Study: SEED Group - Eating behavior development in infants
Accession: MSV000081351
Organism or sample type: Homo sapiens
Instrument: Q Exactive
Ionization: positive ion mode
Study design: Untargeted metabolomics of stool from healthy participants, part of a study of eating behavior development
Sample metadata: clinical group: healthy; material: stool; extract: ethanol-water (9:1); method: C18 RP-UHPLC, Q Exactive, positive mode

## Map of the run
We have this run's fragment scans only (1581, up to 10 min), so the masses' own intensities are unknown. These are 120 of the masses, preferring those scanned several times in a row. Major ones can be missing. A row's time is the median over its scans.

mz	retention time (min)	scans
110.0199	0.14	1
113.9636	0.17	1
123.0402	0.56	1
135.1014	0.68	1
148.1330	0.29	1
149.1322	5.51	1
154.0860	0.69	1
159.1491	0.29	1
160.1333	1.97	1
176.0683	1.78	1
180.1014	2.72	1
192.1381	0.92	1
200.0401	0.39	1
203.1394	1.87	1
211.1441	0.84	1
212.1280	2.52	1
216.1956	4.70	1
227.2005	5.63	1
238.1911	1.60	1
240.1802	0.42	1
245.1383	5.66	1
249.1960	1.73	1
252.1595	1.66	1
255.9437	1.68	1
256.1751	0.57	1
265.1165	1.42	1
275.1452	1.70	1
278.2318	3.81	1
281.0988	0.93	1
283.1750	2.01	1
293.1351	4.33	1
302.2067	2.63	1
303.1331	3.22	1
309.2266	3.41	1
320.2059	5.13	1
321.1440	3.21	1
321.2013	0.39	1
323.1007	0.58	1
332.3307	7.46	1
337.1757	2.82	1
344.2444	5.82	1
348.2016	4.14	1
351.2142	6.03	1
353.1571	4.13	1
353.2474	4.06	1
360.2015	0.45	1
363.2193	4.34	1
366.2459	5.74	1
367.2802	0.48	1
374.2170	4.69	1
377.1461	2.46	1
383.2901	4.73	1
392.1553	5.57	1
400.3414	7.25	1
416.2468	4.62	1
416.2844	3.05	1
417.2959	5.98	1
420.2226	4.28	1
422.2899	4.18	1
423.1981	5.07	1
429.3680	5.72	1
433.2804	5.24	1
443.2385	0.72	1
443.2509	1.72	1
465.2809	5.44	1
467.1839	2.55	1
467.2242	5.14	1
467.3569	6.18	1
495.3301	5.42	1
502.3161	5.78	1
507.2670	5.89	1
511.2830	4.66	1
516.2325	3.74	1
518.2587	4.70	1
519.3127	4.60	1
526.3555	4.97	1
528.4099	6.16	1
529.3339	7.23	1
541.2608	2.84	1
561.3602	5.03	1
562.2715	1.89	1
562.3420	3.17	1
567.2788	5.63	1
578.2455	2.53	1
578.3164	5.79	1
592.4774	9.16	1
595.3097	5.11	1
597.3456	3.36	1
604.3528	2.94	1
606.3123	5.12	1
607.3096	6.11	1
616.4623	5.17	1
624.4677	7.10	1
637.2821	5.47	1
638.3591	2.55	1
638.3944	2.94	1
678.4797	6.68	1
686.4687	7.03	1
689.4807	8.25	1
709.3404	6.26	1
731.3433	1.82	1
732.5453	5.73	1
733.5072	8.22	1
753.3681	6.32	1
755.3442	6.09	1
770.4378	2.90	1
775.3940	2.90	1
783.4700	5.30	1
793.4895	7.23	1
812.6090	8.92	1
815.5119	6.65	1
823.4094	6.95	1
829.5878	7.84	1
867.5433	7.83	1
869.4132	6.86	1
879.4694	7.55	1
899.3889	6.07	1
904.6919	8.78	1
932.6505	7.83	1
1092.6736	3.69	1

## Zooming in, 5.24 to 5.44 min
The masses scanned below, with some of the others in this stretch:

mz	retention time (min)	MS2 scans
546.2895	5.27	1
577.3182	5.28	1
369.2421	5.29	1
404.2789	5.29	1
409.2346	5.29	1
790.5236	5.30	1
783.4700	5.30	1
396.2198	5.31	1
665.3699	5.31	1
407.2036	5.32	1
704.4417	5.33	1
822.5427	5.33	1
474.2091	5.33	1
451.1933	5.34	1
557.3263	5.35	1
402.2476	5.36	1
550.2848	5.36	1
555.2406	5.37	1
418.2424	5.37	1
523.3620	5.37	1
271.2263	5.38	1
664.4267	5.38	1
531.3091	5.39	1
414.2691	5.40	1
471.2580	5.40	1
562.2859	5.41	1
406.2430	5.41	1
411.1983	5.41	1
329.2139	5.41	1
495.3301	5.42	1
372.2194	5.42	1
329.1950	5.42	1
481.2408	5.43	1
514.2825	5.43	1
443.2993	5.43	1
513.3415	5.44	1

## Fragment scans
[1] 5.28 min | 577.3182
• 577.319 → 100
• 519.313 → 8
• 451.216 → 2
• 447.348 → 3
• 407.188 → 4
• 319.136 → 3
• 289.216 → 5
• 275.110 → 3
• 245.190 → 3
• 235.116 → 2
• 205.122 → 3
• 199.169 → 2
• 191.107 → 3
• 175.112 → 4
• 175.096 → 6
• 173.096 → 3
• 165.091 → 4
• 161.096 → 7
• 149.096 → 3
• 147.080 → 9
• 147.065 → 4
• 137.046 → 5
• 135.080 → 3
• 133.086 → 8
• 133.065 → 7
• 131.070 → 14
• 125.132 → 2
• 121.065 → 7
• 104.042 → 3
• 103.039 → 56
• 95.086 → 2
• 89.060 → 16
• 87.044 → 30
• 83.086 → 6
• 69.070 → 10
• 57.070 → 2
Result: Best ion formula, uncertain: C26H50NaO12+. This scan alone may not settle the call.
Candidates for C26H50O12 [M+Na]+, with the chance of each:
  21% CCCCCCCC(=O)OCCOCCOCCOCCOCCOCCOCCOCCOCC(=O)O
  12% CCCCC(CC)C(=O)OCCOCCOCCOCCOCCOCCOCCOCCOCC(=O)O
  67% something else
Fragment ions:
  57.070: C4H9+
  69.070: C5H9+
  83.086: C6H11+
  87.044: C4H7O2+
  89.060: C4H9O2+
  95.086: C7H11+
  103.039: C4H7O3+
  121.065: C8H9O+
  131.070: C6H11O3+
  133.065: C9H9O+
  135.080: C9H11O+
  147.065: C6H11O4+
  147.080: C10H11O+
  149.096: C10H13O+
  161.096: C11H13O+
  165.091: C10H13O2+
  173.096: C12H13O+
  175.096: C8H15O4+
  175.112: C12H15O+
  191.107: C12H15O2+
  205.122: C13H17O2+
  245.190: C17H25O+
  275.110: C10H20NaO7+
  289.216: C19H29O2+
  319.136: C12H24NaO8+
  407.188: C16H32NaO10+
  519.313: C24H48NaO10+ (C2H2O2 lost)
  577.319: precursor

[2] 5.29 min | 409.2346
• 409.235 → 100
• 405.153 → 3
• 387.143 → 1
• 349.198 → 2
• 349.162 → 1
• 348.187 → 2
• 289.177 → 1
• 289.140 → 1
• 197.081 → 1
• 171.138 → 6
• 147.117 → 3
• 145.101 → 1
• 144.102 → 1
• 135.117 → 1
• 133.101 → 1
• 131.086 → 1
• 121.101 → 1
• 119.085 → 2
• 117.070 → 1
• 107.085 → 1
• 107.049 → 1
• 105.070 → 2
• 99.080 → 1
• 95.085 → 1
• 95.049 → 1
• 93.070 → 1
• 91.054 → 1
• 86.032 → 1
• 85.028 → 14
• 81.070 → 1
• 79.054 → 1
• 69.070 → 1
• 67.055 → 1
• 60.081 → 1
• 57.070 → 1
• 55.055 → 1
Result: Best ion formula, uncertain: C24H34NaO4+.
Candidates for C24H34O4 [M+Na]+, with the chance of each:
  35% Bufalin, CC12CCC(O)CC1CCC1C2CCC2(C)C(c3ccc(=O)oc3)CCC12O
  4% 12alpha-hydroxy-3-oxochola-4,6-dien-24-oate, CC(CCC(=O)O)C1CCC2C3C=CC4=CC(=O)CCC4(C)C3CC(O)C12C
  61% something else
Fragment ions:
  55.055: C4H7+
  57.070: C4H9+
  67.055: C5H7+
  69.070: C5H9+
  79.054: C6H7+
  81.070: C6H9+
  85.028: C4H5O2+
  91.054: C7H7+
  93.070: C7H9+
  95.049: C6H7O+
  95.085: C7H11+
  99.080: C6H11O+
  105.070: C8H9+
  107.049: C7H7O+
  107.085: C8H11+
  117.070: C9H9+
  119.085: C9H11+
  121.101: C9H13+
  131.086: C10H11+
  135.117: C10H15+
  145.101: C11H13+
  147.117: C11H15+
  171.138: C10H19O2+
  197.081: C10H13O4+
  289.140: C15H22NaO4+
  289.177: C16H26NaO3+
  409.235: precursor

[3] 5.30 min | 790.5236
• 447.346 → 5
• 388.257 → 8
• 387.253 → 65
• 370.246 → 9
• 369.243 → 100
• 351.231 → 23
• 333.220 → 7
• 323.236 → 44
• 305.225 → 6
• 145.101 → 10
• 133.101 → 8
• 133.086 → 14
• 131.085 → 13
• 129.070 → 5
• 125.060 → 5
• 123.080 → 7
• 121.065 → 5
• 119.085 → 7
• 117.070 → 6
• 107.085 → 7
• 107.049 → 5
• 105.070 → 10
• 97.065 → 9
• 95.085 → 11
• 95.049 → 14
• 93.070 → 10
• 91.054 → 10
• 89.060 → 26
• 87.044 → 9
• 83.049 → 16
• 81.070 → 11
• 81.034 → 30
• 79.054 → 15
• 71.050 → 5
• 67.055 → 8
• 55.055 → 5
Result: Small ions: 145.101 C11H13+, 131.085 C10H11+, 129.070 C10H9+, 125.060 C7H9O2+, 121.065 C8H9O+, 119.085 C9H11+, 117.070 C9H9+, 107.085 C8H11+, 105.070 C8H9+, 97.065 C6H9O+, 95.085 C7H11+, 95.049 C6H7O+, 93.070 C7H9+, 91.054 C7H7+, 89.060 C4H9O2+, 87.044 C4H7O2+, 83.049 C5H7O+, 81.070 C6H9+, 81.034 C5H5O+, 79.054 C6H7+, 67.055 C5H7+, 55.055 C4H7+. Possible markers: 89.060 (polyethylene glycol unit).

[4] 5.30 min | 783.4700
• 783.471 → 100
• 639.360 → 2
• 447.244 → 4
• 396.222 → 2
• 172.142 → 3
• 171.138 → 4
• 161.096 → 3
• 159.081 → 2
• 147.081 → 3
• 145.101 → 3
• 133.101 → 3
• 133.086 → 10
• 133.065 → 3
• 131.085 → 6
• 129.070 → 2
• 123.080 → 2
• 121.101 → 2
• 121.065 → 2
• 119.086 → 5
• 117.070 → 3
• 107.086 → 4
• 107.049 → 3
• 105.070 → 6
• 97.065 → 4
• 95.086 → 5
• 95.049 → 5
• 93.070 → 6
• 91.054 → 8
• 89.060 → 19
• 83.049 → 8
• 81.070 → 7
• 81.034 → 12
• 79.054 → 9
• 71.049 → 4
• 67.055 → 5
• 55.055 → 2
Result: Tentatively CCCCCCCC(=O)OCCOCCOCCOCCOCCOCCOCCOCCOCCOCCOCCOCCOCCOCCO (C36H72O16, [M+Na]+). Another ion of the same compound would help confirm this.
Fragment ions:
  55.055: C4H7+
  67.055: C5H7+
  71.049: C4H7O+
  79.054: C6H7+
  81.034: C5H5O+
  81.070: C6H9+
  83.049: C5H7O+
  89.060: C4H9O2+
  91.054: C7H7+
  93.070: C7H9+
  95.049: C6H7O+
  95.086: C7H11+
  97.065: C6H9O+
  105.070: C8H9+
  107.049: C7H7O+
  107.086: C8H11+
  117.070: C9H9+
  119.086: C9H11+
  121.065: C8H9O+
  121.101: C9H13+
  123.080: C8H11O+
  129.070: C10H9+
  131.085: C10H11+
  133.065: C9H9O+
  145.101: C11H13+
  147.081: C10H11O+
  159.081: C11H11O+
  161.096: C11H13O+
  171.138: C10H19O2+
  447.244: C18H39O12+
  783.471: precursor

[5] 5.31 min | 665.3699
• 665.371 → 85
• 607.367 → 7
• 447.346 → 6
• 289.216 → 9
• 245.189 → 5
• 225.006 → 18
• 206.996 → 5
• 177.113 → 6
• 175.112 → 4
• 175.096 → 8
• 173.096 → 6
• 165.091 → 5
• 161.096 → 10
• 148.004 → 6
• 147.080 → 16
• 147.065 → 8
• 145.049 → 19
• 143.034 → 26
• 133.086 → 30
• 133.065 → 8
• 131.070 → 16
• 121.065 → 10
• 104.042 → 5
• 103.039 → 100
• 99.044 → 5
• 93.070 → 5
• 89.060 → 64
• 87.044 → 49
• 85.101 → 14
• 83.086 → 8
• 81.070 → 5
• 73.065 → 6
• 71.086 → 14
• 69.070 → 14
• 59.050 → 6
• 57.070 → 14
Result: C30H58NaO14+; most likely C30H58O14 as [M+Na]+. No structure assigned. This scan alone may not settle the call.
Candidates for C30H58O14 [M+Na]+, with the chance of each:
  26% CCCCCCCC(=O)OCCOCCOCCOCCOCCOCCOCCOCCOCCOCCOCC(=O)O
  8% CCCCC(CC)C(=O)OCCOCCOCCOCCOCCOCCOCCOCCOCCOCCOCC(=O)O
  66% something else
Fragment ions:
  57.070: C4H9+
  59.050: C3H7O+
  69.070: C5H9+
  71.086: C5H11+
  73.065: C4H9O+
  81.070: C6H9+
  83.086: C6H11+
  85.101: C6H13+
  87.044: C4H7O2+
  89.060: C4H9O2+
  93.070: C7H9+
  99.044: C5H7O2+
  103.039: C4H7O3+
  121.065: C8H9O+
  131.070: C6H11O3+
  133.065: C9H9O+
  143.034: C6H7O4+
  145.049: C6H9O4+
  147.065: C6H11O4+
  147.080: C10H11O+
  161.096: C11H13O+
  165.091: C10H13O2+
  173.096: C12H13O+
  175.096: C8H15O4+
  175.112: C12H15O+
  177.113: C8H17O4+
  245.189: C17H25O+
  289.216: C19H29O2+
  665.371: precursor

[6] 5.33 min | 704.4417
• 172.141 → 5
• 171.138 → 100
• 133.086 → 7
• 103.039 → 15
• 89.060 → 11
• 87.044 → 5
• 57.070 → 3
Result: Tentatively CCCCCCCC(=O)OCCOCCOCCOCCOCCOCCOCCOCCOCCOCCOCCOCC(=O)O (C32H62O15, [M+NH4]+).
Candidates for C32H62O15 [M+NH4]+, with the chance of each:
  54% CCCCCCCC(=O)OCCOCCOCCOCCOCCOCCOCCOCCOCCOCCOCCOCC(=O)O
  3% CCCCCCCC(=O)OCCOC(=O)COCCOCCOCCOCCOCCOCCOCCOCCOCCOCCO (in silico)
  43% something else
Fragment ions:
  87.044: C4H7O2+
  89.060: C4H9O2+
  103.039: C4H7O3+
  171.138: C10H19O2+

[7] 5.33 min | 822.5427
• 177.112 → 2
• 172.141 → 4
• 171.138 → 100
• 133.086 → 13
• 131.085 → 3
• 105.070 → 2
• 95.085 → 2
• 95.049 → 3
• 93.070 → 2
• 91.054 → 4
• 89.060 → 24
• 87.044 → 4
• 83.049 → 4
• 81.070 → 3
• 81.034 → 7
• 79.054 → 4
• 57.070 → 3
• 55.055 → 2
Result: Likely CCCCCCCC(=O)OCCOCCOCCOCCOCCOCCOCCOCCOCCOCCOCCOCCOCCOCCOCCO (C38H76O17, [M+NH4]+). Likely class: Fatty Acyls.
Candidates for C38H76O17 [M+NH4]+, with the chance of each:
  70% CCCCCCCC(=O)OCCOCCOCCOCCOCCOCCOCCOCCOCCOCCOCCOCCOCCOCCOCCO
  4% CCCCC(CC)C(=O)OCCOCCOCCOCCOCCOCCOCCOCCOCCOCCOCCOCCOCCOCCOCCO
  26% something else
Fragment ions:
  79.054: C6H7+
  81.034: C5H5O+
  87.044: C4H7O2+
  89.060: C4H9O2+
  171.138: C10H19O2+

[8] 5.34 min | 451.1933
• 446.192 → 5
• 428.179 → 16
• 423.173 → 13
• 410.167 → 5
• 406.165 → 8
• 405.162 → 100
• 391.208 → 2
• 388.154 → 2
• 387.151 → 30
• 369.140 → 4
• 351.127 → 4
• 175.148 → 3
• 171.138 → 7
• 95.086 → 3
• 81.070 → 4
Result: Best ion formula, uncertain: C21H32NaO9+. Another ion of the same compound would help confirm this. Some main peaks are unassigned, so the spectrum may be mixed.

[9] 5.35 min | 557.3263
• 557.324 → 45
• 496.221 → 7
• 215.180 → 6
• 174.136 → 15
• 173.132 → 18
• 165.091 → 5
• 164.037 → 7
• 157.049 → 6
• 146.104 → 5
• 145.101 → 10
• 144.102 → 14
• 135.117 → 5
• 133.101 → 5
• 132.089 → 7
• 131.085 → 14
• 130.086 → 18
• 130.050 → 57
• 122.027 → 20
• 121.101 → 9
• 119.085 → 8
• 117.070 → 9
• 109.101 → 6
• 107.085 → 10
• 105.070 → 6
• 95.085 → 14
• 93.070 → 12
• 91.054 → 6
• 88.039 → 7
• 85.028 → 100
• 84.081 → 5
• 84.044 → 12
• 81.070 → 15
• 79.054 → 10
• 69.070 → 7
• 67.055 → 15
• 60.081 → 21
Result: Small ions: 173.132 C13H17+, 145.101 C11H13+, 144.102 C7H14NO2+, 135.117 C10H15+, 131.085 C10H11+, 130.086 C6H12NO2+, 130.050 C5H8NO3+, 121.101 C9H13+, 119.085 C9H11+, 117.070 C9H9+, 109.101 C8H13+, 107.085 C8H11+, 105.070 C8H9+, 95.085 C7H11+, 93.070 C7H9+, 91.054 C7H7+, 88.039 C3H6NO2+, 85.028 C4H5O2+, 84.081 C5H10N+, 84.044 C4H6NO+, 81.070 C6H9+, 79.054 C6H7+, 69.070 C5H9+, 67.055 C5H7+, 60.081 C3H10N+. Possible markers: 85.028 (the acylcarnitine marker).

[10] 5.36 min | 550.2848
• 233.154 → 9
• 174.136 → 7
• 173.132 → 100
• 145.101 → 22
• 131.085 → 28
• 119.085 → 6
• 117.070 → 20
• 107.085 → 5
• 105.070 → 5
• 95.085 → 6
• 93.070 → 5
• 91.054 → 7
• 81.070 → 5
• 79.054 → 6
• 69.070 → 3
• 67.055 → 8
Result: C25H44NO12+; most likely C25H40O12 as [M+NH4]+. No structure assigned.
Fragment ions:
  67.055: C5H7+
  79.054: C6H7+
  81.070: C6H9+
  91.054: C7H7+
  93.070: C7H9+
  95.085: C7H11+
  105.070: C8H9+
  107.085: C8H11+
  117.070: C9H9+
  119.085: C9H11+
  131.085: C10H11+
  145.101: C11H13+
  173.132: C13H17+
  233.154: C15H21O2+

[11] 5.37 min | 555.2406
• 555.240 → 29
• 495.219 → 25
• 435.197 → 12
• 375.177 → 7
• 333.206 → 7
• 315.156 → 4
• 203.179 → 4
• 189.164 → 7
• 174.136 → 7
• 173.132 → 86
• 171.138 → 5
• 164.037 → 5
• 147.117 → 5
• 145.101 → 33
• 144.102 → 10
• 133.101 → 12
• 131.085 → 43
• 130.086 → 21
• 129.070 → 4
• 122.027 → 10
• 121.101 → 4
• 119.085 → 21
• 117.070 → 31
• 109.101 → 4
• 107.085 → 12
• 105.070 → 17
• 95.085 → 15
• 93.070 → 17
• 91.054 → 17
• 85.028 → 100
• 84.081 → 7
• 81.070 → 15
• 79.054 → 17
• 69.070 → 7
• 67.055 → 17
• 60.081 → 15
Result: Elutes with scan 10, and together they fit one molecule, C25H40O12, as [M+NH4]+ there and [M+Na]+ here. The ion is then C25H40NaO12+.
Fragment ions:
  67.055: C5H7+
  69.070: C5H9+
  79.054: C6H7+
  81.070: C6H9+
  85.028: C4H5O2+
  91.054: C7H7+
  93.070: C7H9+
  95.085: C7H11+
  105.070: C8H9+
  107.085: C8H11+
  117.070: C9H9+
  119.085: C9H11+
  121.101: C9H13+
  129.070: C10H9+
  131.085: C10H11+
  145.101: C11H13+
  147.117: C11H15+
  171.138: C10H19O2+
  173.132: C13H17+
  189.164: C14H21+
  315.156: C17H24NaO4+
  333.206: C20H29O4+
  375.177: C19H28NaO6+
  435.197: C21H32NaO8+
  495.219: C23H36NaO10+ (C2H4O2 lost)
  555.240: precursor

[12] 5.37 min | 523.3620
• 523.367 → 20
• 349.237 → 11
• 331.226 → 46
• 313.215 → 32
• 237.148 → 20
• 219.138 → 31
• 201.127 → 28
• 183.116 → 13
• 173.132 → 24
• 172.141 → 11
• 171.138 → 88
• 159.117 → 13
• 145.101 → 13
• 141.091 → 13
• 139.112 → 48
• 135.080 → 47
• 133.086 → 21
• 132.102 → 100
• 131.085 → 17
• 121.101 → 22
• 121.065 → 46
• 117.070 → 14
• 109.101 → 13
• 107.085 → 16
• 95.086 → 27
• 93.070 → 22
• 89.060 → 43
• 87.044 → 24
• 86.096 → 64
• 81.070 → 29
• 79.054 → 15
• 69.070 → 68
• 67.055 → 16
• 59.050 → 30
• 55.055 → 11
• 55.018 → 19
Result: Small ions: 173.132 C13H17+, 171.138 C10H19O2+, 159.117 C12H15+, 145.101 C11H13+, 141.091 C8H13O2+, 139.112 C9H15O+, 135.080 C9H11O+, 132.102 C6H14NO2+, 131.085 C10H11+, 121.101 C9H13+, 121.065 C8H9O+, 117.070 C9H9+, 109.101 C8H13+, 107.085 C8H11+, 95.086 C7H11+, 93.070 C7H9+, 89.060 C4H9O2+, 87.044 C4H7O2+, 86.096 C5H12N+, 81.070 C6H9+, 79.054 C6H7+, 69.070 C5H9+, 67.055 C5H7+, 59.050 C3H7O+, 55.055 C4H7+, 55.018 C3H3O+. Possible markers: 89.060 (polyethylene glycol unit), 86.096 (leucine or isoleucine immonium).

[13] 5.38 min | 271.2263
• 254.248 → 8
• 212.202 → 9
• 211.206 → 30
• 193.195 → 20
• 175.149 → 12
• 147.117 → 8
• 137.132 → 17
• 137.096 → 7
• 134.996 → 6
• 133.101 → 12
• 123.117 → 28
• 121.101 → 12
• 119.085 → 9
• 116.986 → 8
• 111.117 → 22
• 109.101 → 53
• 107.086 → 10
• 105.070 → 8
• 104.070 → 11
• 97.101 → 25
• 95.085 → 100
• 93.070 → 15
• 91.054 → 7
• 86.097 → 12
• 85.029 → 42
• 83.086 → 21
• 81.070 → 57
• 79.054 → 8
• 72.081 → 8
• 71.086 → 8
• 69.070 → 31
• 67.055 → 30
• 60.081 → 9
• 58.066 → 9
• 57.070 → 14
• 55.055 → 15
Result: Losses from the precursor: C2H4O2 to 211.206. Small ions: 137.132 C10H17+, 123.117 C9H15+, 111.117 C8H15+, 109.101 C8H13+, 97.101 C7H13+, 95.085 C7H11+, 85.029 C4H5O2+, 83.086 C6H11+, 81.070 C6H9+, 71.086 C5H11+, 69.070 C5H9+, 67.055 C5H7+, 60.081 C3H10N+, 58.066 C3H8N+, 57.070 C4H9+, 55.055 C4H7+. Possible markers: 85.029 (the acylcarnitine marker).

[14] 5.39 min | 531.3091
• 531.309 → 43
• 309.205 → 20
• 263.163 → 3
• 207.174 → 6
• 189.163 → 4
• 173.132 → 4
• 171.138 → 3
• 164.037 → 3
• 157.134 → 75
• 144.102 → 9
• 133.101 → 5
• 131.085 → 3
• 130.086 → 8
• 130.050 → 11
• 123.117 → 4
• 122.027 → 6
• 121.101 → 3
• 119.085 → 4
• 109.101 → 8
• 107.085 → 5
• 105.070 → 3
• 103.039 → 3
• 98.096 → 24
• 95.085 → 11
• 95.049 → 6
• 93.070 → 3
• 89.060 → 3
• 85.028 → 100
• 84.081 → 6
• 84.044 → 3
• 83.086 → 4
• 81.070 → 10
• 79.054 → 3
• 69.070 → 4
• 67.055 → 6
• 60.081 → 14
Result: Formula candidates: C26H47N2O7S+, score 0.62. Under C26H47N2O7S+: fragment formulas: 309.205 C18H29O4+, 207.174 C14H23O+, 189.163 C14H21+, 157.134 C8H17N2O+, 144.102 C7H14NO2+, 130.086 C6H12NO2+, 130.050 C5H8NO3+, 122.027 C3H8NO2S+, 109.101 C8H13+, 107.085 C8H11+, 98.096 C6H12N+, 95.085 C7H11+, 95.049 C6H7O+, 85.028 C4H5O2+, 84.081 C5H10N+, 81.070 C6H9+, 67.055 C5H7+, 60.081 C3H10N+.

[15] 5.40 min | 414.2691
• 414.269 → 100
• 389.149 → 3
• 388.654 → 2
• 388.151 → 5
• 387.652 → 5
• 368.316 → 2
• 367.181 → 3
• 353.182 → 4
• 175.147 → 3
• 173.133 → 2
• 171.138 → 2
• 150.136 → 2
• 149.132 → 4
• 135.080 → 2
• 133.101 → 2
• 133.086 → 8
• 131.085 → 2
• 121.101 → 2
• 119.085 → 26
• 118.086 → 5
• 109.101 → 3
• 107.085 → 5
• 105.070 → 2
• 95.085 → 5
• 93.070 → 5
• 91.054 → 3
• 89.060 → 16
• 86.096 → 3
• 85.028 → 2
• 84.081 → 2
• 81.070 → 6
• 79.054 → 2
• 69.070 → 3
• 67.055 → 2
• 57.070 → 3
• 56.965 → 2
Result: Formula candidates: C18H40NO9+, score 0.54. Under C18H40NO9+: fragment formulas: 175.147 C13H19+, 173.133 C13H17+, 171.138 C10H19O2+, 149.132 C11H17+, 135.080 C9H11O+, 131.085 C10H11+, 121.101 C9H13+, 119.085 C9H11+, 109.101 C8H13+, 107.085 C8H11+, 105.070 C8H9+, 95.085 C7H11+, 93.070 C7H9+, 91.054 C7H7+, 89.060 C4H9O2+, 85.028 C4H5O2+, 81.070 C6H9+, 79.054 C6H7+, 69.070 C5H9+, 67.055 C5H7+, 57.070 C4H9+.

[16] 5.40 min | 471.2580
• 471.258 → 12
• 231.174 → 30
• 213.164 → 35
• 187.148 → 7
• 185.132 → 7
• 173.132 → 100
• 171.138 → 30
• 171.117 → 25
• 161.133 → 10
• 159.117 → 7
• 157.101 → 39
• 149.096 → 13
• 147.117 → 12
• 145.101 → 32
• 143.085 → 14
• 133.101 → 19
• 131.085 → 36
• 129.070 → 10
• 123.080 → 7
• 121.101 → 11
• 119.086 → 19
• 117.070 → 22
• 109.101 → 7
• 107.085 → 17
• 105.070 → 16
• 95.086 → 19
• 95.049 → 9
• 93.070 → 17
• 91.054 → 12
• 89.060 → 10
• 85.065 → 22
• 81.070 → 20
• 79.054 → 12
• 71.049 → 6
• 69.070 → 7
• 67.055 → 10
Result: Best ion formula, uncertain: C24H39O9+.
Fragment ions:
  67.055: C5H7+
  69.070: C5H9+
  71.049: C4H7O+
  79.054: C6H7+
  81.070: C6H9+
  85.065: C5H9O+
  89.060: C4H9O2+
  91.054: C7H7+
  93.070: C7H9+
  95.049: C6H7O+
  95.086: C7H11+
  105.070: C8H9+
  107.085: C8H11+
  109.101: C8H13+
  117.070: C9H9+
  119.086: C9H11+
  121.101: C9H13+
  123.080: C8H11O+
  129.070: C10H9+
  131.085: C10H11+
  143.085: C11H11+
  145.101: C11H13+
  147.117: C11H15+
  149.096: C10H13O+
  157.101: C12H13+
  159.117: C12H15+
  161.133: C12H17+
  171.117: C13H15+
  171.138: C10H19O2+
  173.132: C13H17+
  185.132: C14H17+
  187.148: C14H19+
  213.164: C16H21+
  231.174: C16H23O+
  471.258: precursor

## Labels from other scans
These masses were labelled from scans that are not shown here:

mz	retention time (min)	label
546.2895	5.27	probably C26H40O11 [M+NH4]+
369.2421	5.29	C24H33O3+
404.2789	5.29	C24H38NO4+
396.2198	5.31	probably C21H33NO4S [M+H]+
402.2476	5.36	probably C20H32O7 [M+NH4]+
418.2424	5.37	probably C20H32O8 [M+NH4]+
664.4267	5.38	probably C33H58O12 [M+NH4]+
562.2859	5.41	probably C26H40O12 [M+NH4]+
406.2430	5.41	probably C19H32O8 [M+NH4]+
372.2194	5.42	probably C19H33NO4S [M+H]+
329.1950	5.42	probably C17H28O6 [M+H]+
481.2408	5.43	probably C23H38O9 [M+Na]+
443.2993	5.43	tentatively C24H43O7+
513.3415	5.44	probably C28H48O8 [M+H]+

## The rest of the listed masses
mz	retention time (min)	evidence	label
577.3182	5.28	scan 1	tentatively C26H50NaO12+
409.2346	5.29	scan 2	tentatively C24H34NaO4+
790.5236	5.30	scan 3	not assigned
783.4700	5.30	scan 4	tentatively CCCCCCCC(=O)OCCOCCOCCOCCOCCOCCOCCOCCOCCOCCOCCOCCOCCOCCO, C36H72O16 [M+Na]+, usually a lab contaminant
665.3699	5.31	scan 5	probably C30H58O14 [M+Na]+
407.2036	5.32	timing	probably [M+Na]+ of the molecule that gives 402.2476 (C20H32O7)
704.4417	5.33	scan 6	tentatively CCCCCCCC(=O)OCCOCCOCCOCCOCCOCCOCCOCCOCCOCCOCCOCC(=O)O, C32H62O15 [M+NH4]+, usually a lab contaminant
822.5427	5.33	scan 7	likely CCCCCCCC(=O)OCCOCCOCCOCCOCCOCCOCCOCCOCCOCCOCCOCCOCCOCCOCCO, C38H76O17 [M+NH4]+, usually a lab contaminant
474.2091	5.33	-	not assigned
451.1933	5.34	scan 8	tentatively C21H32NaO9+ (the spectrum may be mixed)
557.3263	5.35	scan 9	not assigned
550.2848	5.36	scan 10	probably C25H40O12 [M+NH4]+
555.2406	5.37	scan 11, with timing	probably [M+Na]+ of the molecule that gives 550.2848 (C25H40O12)
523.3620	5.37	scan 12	not assigned
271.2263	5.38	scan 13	not assigned
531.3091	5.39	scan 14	not assigned
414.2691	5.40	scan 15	not assigned
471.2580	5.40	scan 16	tentatively C24H39O9+
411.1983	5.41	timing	probably [M+Na]+ of the molecule that gives 406.2430 (C19H32O8)
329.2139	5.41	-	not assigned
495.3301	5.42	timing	probably [M+H-H2O]+ of the molecule that gives 513.3415 (C28H48O8)
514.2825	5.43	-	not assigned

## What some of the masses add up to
- At 5.36 min, 2 masses probably come from one molecule, C20H32O7: 402.2476 [M+NH4]+ and 407.2036 [M+Na]+.
- At 5.36 min, 2 masses probably come from one molecule, C25H40O12: 550.2848 [M+NH4]+ and 555.2406 [M+Na]+.
- At 5.41 min, 2 masses probably come from one molecule, C19H32O8: 406.2430 [M+NH4]+ and 411.1983 [M+Na]+.
- At 5.44 min, 2 masses probably come from one molecule, C28H48O8: 513.3415 [M+H]+ and 495.3301 [M+H-H2O]+.